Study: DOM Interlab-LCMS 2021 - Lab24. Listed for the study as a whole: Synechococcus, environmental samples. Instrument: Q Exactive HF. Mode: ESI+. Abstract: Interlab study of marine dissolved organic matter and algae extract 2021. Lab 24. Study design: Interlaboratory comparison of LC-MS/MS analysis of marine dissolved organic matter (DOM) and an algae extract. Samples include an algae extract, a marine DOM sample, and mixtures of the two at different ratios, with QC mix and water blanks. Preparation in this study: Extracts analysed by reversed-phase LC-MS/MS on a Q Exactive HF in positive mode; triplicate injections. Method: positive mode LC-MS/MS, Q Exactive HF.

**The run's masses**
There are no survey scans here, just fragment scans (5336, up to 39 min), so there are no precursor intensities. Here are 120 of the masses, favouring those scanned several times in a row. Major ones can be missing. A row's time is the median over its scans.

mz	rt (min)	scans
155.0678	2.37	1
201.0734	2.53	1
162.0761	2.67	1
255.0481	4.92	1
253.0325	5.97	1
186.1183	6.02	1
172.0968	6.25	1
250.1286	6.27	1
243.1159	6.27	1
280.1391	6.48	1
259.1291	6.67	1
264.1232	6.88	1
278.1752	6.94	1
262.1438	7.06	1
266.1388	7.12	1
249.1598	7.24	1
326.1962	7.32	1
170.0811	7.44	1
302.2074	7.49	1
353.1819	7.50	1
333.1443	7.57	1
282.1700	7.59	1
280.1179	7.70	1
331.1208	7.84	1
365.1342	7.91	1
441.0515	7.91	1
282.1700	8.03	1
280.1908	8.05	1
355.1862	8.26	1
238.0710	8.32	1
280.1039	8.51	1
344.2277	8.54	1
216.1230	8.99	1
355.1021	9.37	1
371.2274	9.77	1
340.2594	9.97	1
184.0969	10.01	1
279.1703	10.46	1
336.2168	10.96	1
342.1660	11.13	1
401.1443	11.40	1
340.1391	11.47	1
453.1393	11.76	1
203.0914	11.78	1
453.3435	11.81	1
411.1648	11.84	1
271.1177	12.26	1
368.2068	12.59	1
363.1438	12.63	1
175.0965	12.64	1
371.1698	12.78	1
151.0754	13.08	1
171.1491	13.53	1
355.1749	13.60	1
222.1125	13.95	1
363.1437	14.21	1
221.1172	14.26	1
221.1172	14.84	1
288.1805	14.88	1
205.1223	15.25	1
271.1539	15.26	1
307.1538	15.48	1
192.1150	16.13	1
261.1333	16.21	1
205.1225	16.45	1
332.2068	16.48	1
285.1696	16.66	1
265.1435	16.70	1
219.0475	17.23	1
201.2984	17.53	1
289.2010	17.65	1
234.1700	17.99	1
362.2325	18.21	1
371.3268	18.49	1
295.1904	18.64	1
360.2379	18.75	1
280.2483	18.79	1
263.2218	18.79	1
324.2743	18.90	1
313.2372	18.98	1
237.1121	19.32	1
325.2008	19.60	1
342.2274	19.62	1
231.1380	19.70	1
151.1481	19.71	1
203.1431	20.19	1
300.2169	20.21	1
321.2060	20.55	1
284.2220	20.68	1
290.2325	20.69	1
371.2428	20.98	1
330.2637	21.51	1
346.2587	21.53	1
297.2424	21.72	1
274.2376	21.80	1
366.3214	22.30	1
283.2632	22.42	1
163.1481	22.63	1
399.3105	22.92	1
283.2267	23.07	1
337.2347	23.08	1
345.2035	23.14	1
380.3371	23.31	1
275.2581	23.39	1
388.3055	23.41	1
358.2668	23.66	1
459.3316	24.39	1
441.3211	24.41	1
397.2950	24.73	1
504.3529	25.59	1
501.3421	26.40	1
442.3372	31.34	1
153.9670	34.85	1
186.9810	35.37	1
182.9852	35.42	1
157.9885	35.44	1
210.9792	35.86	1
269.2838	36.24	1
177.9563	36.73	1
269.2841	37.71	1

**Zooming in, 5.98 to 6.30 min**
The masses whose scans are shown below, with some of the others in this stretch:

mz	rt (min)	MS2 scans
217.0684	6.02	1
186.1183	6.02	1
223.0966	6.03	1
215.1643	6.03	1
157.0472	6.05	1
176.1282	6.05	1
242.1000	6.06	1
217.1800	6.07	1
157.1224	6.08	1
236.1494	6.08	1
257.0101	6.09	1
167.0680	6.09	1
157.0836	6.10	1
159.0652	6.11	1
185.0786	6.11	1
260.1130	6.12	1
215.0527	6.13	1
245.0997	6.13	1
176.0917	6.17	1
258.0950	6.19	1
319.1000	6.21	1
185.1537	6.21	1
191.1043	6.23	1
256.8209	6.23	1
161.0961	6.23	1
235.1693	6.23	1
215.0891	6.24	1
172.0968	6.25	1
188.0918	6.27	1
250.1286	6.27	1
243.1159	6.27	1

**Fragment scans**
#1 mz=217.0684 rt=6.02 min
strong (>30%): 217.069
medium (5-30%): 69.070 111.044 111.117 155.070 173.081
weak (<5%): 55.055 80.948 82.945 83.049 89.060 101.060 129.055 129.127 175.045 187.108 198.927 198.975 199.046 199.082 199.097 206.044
Tentative composition C7H14NaO6+. This spectrum alone may not be enough to confirm it.

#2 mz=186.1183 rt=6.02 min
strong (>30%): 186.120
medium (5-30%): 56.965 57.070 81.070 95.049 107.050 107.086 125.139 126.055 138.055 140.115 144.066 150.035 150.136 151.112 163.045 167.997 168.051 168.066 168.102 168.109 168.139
Formula: undetermined. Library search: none.

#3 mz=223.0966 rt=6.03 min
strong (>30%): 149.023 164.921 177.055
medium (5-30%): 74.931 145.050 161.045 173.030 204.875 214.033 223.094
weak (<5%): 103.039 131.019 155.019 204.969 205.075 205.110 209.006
[M+H]+ of C12H14O4, probably Diethyl phthalate, CCOC(=O)c1ccccc1C(=O)OCC.
Fragment ions:
103.039: C4H7O3+ (loss of C8H8O)
145.050: C6H9O4+ (loss of C6H6)
149.023: C8H5O3+ (loss of C4H10O)
177.055: C10H9O3+ (loss of C2H6O)
223.094: C12H15O4+ precursor
Possible structures for C12H14O4 [M+H]+ (probability):
0.77 Diethyl phthalate, CCOC(=O)c1ccccc1C(=O)OCC
0.23 other

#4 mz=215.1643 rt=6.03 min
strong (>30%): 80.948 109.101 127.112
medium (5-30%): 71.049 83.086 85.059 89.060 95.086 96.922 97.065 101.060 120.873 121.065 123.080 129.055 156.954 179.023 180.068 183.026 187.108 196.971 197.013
Tentative composition C12H23O3+.
Fragment ions:
71.049: C4H7O+ (loss of C8H16O2)
83.086: C6H11+ (loss of C6H12O3)
95.086: C7H11+ (loss of C5H12O3)
97.065: C6H9O+ (loss of C6H14O2)
101.060: C5H9O2+ (loss of C7H14O)
109.101: C8H13+ (loss of C4H10O3)
127.112: C8H15O+ (loss of C4H8O2)
129.055: C6H9O3+ (loss of C6H14)

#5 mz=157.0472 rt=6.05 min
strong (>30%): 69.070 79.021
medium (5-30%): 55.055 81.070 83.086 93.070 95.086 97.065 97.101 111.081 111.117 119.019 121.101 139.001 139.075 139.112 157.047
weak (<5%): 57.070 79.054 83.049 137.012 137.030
Tentative composition C5H10NaO4+. Much of the strong signal is not assigned to this ion.

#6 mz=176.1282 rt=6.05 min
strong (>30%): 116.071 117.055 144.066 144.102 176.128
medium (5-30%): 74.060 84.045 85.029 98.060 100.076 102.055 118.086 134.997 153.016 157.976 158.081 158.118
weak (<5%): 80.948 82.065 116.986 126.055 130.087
Likely formula C8H17NO3 ([M+H]+, ion C8H18NO3+).
Fragment ions:
74.060: C3H8NO+ (loss of C5H10O2)
82.065: C5H8N+
84.045: C4H6NO+
85.029: C4H5O2+
98.060: C5H8NO+
100.076: C5H10NO+ (loss of C3H8O2)
102.055: C4H8NO2+ (loss of C4H10O)
116.071: C5H10NO2+ (loss of C3H8O)
117.055: C5H9O3+ (loss of C3H9N)
118.086: C5H12NO2+ (loss of C3H6O)
130.087: C6H12NO2+ (loss of C2H6O)
144.102: C7H14NO2+ (loss of CH4O)
158.118: C8H16NO2+ (loss of H2O)
176.128: C8H18NO3+ precursor

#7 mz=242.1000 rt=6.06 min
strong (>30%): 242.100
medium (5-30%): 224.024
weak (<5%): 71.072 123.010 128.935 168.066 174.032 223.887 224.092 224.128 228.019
Composition C9H17NNaO5+; not identified further. This ion alone may not settle the call.

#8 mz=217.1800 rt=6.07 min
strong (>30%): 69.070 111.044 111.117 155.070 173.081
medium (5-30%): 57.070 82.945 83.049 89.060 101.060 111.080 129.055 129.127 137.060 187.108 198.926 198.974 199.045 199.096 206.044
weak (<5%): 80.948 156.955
Likely formula C12H24O3 ([M+H]+, ion C12H25O3+).

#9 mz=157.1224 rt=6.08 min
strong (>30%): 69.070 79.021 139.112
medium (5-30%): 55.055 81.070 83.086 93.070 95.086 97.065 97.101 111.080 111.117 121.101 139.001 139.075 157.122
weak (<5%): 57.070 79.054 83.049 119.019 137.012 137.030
Likely formula C9H16O2 ([M+H]+, ion C9H17O2+).
Fragment ions:
55.055: C4H7+ (loss of C5H10O2)
57.070: C4H9+ (loss of C5H8O2)
69.070: C5H9+ (loss of C4H8O2)
79.054: C6H7+
81.070: C6H9+ (loss of C3H8O2)
83.049: C5H7O+ (loss of C4H10O)
83.086: C6H11+ (loss of C3H6O2)
93.070: C7H9+
95.086: C7H11+ (loss of C2H6O2)
97.065: C6H9O+ (loss of C3H8O)
97.101: C7H13+ (loss of C2H4O2)
111.080: C7H11O+ (loss of C2H6O)
111.117: C8H15+ (loss of CH2O2)
121.101: C9H13+ (loss of 2 H2O)
139.112: C9H15O+ (loss of H2O)
157.122: C9H17O2+ precursor
Possible structures for C9H16O2 [M+H]+ (probability):
0.10 Delta-nonalactone, CCCCC1CCCC(=O)O1
0.90 other

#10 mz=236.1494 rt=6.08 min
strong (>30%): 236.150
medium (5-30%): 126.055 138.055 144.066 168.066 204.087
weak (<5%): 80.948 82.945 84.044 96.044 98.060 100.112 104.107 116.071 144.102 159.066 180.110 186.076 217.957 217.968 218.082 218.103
Small ions: 144.102 C7H14NO2+, 116.071 C5H10NO2+, 104.107 C5H14NO+, 100.112 C6H14N+. Formula: undetermined. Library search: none.

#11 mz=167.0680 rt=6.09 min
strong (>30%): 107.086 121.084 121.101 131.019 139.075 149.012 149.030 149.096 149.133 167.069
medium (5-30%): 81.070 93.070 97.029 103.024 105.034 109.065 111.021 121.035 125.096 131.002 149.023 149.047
Small ions: 97.029 C5H5O2+, 81.070 C6H9+. Formula: undetermined. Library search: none.

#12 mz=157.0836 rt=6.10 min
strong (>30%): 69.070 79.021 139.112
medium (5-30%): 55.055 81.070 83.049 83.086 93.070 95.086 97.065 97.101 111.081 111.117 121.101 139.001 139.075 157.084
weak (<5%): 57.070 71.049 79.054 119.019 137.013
Likely formula C6H14O3 ([M+Na]+, ion C6H14NaO3+). Much of the strong signal is not assigned to this ion.

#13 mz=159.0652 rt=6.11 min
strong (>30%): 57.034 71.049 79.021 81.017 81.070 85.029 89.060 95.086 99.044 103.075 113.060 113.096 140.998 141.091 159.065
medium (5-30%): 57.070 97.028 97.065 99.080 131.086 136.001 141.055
Likely formula C7H10O4 ([M+H]+, ion C7H11O4+).
Fragment ions:
57.034: C3H5O+ (loss of C4H6O3)
57.070: C4H9+ (loss of C3H2O4)
71.049: C4H7O+ (loss of C3H4O3)
81.070: C6H9+ (loss of CH2O4)
85.029: C4H5O2+ (loss of C3H6O2)
89.060: C4H9O2+ (loss of C3H2O2)
97.028: C5H5O2+ (loss of C2H6O2)
97.065: C6H9O+ (loss of CH2O3)
99.044: C5H7O2+ (loss of C2H4O2)
103.075: C5H11O2+ (loss of C2O2)
113.060: C6H9O2+ (loss of CH2O2)
141.055: C7H9O3+ (loss of H2O)
159.065: C7H11O4+ precursor

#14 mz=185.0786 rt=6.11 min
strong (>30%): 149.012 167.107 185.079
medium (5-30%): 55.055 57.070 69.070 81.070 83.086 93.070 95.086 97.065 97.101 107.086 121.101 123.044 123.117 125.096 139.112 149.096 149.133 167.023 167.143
Tentative composition C7H14NaO4+.

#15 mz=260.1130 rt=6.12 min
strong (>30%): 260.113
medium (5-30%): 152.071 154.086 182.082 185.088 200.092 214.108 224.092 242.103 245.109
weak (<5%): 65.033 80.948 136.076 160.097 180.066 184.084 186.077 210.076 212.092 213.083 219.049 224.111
Likely formula C11H17NO6 ([M+H]+, ion C11H18NO6+).
Fragment ions:
136.076: C8H10NO+ (loss of C3H8O5)
152.071: C8H10NO2+ (loss of C3H8O4)
154.086: C8H12NO2+ (loss of C3H6O4)
160.097: C7H14NO3+ (loss of C4H4O3)
180.066: C9H10NO3+
182.082: C9H12NO3+ (loss of C2H6O3)
186.077: C8H12NO4+ (loss of C3H6O2)
200.092: C9H14NO4+ (loss of C2H4O2)
210.076: C10H12NO4+
212.092: C10H14NO4+ (loss of CH4O2)
214.108: C10H16NO4+ (loss of CH2O2)
224.092: C11H14NO4+ (loss of 2 H2O)
242.103: C11H16NO5+ (loss of H2O)
260.113: C11H18NO6+ precursor

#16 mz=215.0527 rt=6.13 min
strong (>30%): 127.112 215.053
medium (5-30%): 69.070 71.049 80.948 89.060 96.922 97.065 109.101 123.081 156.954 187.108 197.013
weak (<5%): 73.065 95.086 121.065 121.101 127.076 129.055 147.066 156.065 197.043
Tentative composition C7H12NaO6+.

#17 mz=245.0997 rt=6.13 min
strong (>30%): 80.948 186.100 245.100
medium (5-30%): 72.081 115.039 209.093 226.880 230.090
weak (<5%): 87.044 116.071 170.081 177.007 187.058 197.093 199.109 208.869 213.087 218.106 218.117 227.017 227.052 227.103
Small ions: 170.081 C8H12NO3+, 116.071 C5H10NO2+, 87.044 C4H7O2+, 72.081 C4H10N+. Formula: undetermined. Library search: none.

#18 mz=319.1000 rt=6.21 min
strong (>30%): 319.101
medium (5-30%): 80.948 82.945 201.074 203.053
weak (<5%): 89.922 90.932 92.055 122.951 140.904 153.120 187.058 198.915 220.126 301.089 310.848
Likely formula C11H20O9 ([M+Na]+, ion C11H20NaO9+).

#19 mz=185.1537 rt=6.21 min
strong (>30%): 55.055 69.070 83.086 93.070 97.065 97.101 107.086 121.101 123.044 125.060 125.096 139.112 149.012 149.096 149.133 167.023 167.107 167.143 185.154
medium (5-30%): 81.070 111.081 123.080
Composition C11H21O2+; not identified further.
Fragment ions:
55.055: C4H7+ (loss of C7H14O2)
69.070: C5H9+ (loss of C6H12O2)
81.070: C6H9+ (loss of C5H12O2)
83.086: C6H11+ (loss of C5H10O2)
93.070: C7H9+
97.065: C6H9O+ (loss of C5H12O)
97.101: C7H13+ (loss of C4H8O2)
107.086: C8H11+
111.081: C7H11O+ (loss of C4H10O)
121.101: C9H13+
123.080: C8H11O+
125.096: C8H13O+ (loss of C3H8O)
139.112: C9H15O+ (loss of C2H6O)
149.133: C11H17+ (loss of 2 H2O)
167.143: C11H19O+ (loss of H2O)
185.154: C11H21O2+ precursor

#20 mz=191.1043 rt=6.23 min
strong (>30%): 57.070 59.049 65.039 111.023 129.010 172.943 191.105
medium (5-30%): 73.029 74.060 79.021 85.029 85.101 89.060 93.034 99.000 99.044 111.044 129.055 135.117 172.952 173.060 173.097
Tentative composition C10H16NaO2+.

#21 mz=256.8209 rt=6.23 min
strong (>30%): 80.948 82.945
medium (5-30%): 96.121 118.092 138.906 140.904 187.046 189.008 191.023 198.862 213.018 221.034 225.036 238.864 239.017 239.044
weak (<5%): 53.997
Reads as inorganic or metal-containing ion.

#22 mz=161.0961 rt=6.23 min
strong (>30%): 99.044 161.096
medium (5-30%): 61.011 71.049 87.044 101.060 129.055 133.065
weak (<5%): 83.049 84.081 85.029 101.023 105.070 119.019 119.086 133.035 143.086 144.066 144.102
Composition C11H13O+; not identified further. This scan alone may not settle the call.

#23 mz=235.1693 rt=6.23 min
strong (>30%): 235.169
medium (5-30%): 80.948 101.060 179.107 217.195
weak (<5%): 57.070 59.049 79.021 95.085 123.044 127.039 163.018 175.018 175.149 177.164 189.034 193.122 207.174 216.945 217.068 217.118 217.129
Likely formula C15H22O2 ([M+H]+, ion C15H23O2+).
Fragment ions:
57.070: C4H9+ (loss of C11H14O2)
59.049: C3H7O+ (loss of C12H16O)
95.085: C7H11+ (loss of C8H12O2)
101.060: C5H9O2+ (loss of C10H14)
123.044: C7H7O2+ (loss of C8H16)
175.149: C13H19+ (loss of C2H4O2)
177.164: C13H21+ (loss of C2H2O2)
179.107: C11H15O2+ (loss of C4H8)
193.122: C12H17O2+ (loss of C3H6)
207.174: C14H23O+ (loss of CO)
235.169: C15H23O2+ precursor
Possible structures for C15H22O2 [M+H]+ (probability):
0.09 3,5-Di-tert-butylsalicylaldehyde, CC(C)(C)c1cc(C=O)c(O)c(C(C)(C)C)c1
0.07 3,5-Ditert-butyl-4-hydroxybenzaldehyde, CC(C)(C)c1cc(C=O)cc(C(C)(C)C)c1O
0.84 other

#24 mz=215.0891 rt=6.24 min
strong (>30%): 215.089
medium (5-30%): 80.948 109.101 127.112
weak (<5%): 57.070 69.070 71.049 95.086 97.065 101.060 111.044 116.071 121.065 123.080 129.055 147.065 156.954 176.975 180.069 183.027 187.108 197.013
Likely formula C8H16O5 ([M+Na]+, ion C8H16NaO5+).
Fragment ions:
57.070: C4H9+ (loss of C4H7NaO5)
69.070: C5H9+ (loss of C3H7NaO5)
71.049: C4H7O+ (loss of C4H9NaO4)
95.086: C7H11+
97.065: C6H9O+
101.060: C5H9O2+ (loss of C3H7NaO3)
111.044: C6H7O2+
121.065: C8H9O+
123.080: C8H11O+
129.055: C6H9O3+
147.065: C6H11O4+ (loss of C2H5NaO)
215.089: C8H16NaO5+ precursor

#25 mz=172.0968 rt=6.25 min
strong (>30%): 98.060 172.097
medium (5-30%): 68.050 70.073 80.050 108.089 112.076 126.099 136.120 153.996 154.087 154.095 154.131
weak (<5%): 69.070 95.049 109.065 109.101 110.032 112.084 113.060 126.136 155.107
Composition C8H14NO3+; not identified further.
Fragment ions:
68.050: C4H6N+ (loss of C4H8O3)
80.050: C5H6N+ (loss of C3H8O3)
98.060: C5H8NO+ (loss of C3H6O2)
112.076: C6H10NO+ (loss of C2H4O2)
154.087: C8H12NO2+ (loss of H2O)
172.097: C8H14NO3+ precursor

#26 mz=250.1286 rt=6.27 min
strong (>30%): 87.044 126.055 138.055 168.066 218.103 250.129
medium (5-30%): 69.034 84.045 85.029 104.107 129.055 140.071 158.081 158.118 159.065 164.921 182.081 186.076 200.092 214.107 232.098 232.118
Likely formula C10H19NO6 ([M+H]+, ion C10H20NO6+). Likely class: Organooxygen compounds.
Fragment ions:
69.034: C4H5O+ (loss of C6H15NO5)
84.045: C4H6NO+ (loss of C6H14O5)
85.029: C4H5O2+ (loss of C6H15NO4)
87.044: C4H7O2+ (loss of C6H13NO4)
104.107: C5H14NO+ (loss of C5H6O5)
126.055: C6H8NO2+
129.055: C6H9O3+ (loss of C4H11NO3)
138.055: C7H8NO2+
140.071: C7H10NO2+
158.081: C7H12NO3+ (loss of C3H8O3)
158.118: C8H16NO2+ (loss of C2H4O4)
159.065: C7H11O4+ (loss of C3H9NO2)
168.066: C8H10NO3+
182.081: C9H12NO3+
186.076: C8H12NO4+
200.092: C9H14NO4+
214.107: C10H16NO4+ (loss of 2 H2O)
218.103: C9H16NO5+ (loss of CH4O)
232.118: C10H18NO5+ (loss of H2O)
250.129: C10H20NO6+ precursor

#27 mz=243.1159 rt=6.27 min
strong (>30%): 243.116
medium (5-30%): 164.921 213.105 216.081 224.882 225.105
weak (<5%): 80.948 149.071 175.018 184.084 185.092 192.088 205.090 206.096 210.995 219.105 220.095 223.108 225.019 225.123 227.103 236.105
Precursor loses H2O to 225.105, CH2O to 213.105. Formula: undetermined. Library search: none.

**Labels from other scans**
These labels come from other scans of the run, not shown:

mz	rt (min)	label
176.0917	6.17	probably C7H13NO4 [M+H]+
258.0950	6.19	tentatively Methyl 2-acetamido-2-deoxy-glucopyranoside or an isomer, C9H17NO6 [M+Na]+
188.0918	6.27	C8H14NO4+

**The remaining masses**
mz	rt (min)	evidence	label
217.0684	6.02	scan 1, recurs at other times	tentatively C7H14NaO6+ (perhaps background, or a peak's tail)
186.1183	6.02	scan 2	unassigned
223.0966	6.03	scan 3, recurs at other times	likely Diethyl phthalate, C12H14O4 [M+H]+, usually a lab contaminant (perhaps background, or a peak's tail)
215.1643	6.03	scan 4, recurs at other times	tentatively C12H23O3+ (perhaps background, or a peak's tail)
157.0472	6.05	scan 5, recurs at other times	tentatively C5H10NaO4+ (the spectrum may be mixed) (perhaps background, or a peak's tail)
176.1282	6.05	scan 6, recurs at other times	probably C8H17NO3 [M+H]+ (perhaps background, or a peak's tail)
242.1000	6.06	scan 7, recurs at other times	probably C9H17NNaO5+ (perhaps background, or a peak's tail)
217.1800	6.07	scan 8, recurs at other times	probably C12H24O3 [M+H]+ (perhaps background, or a peak's tail)
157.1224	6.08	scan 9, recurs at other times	probably C9H16O2 [M+H]+ (perhaps background, or a peak's tail)
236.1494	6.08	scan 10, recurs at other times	unassigned (perhaps background, or a peak's tail)
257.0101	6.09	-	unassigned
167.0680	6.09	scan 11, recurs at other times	unassigned (perhaps background, or a peak's tail)
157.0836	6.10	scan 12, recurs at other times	probably C6H14O3 [M+Na]+ (the spectrum may be mixed) (perhaps background, or a peak's tail)
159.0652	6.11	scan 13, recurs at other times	probably C7H10O4 [M+H]+ (perhaps background, or a peak's tail)
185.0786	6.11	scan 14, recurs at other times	tentatively C7H14NaO4+ (perhaps background, or a peak's tail)
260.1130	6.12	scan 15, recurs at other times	probably C11H17NO6 [M+H]+ (perhaps background, or a peak's tail)
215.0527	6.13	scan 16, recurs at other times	tentatively C7H12NaO6+ (perhaps background, or a peak's tail)
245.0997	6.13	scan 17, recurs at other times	unassigned (perhaps background, or a peak's tail)
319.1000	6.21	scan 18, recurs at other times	probably C11H20O9 [M+Na]+ (perhaps background, or a peak's tail)
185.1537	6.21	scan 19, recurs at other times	C11H21O2+ (perhaps background, or a peak's tail)
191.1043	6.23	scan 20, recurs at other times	tentatively C10H16NaO2+ (perhaps background, or a peak's tail)
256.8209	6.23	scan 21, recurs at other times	probably an inorganic or metal-containing ion (perhaps background, or a peak's tail)
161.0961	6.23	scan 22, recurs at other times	probably C11H13O+ (perhaps background, or a peak's tail)
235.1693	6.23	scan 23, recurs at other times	probably C15H22O2 [M+H]+ (perhaps background, or a peak's tail)
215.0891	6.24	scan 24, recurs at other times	probably C8H16O5 [M+Na]+ (perhaps background, or a peak's tail)
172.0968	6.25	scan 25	C8H14NO3+
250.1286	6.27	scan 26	probably C10H19NO6 [M+H]+
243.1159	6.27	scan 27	unassigned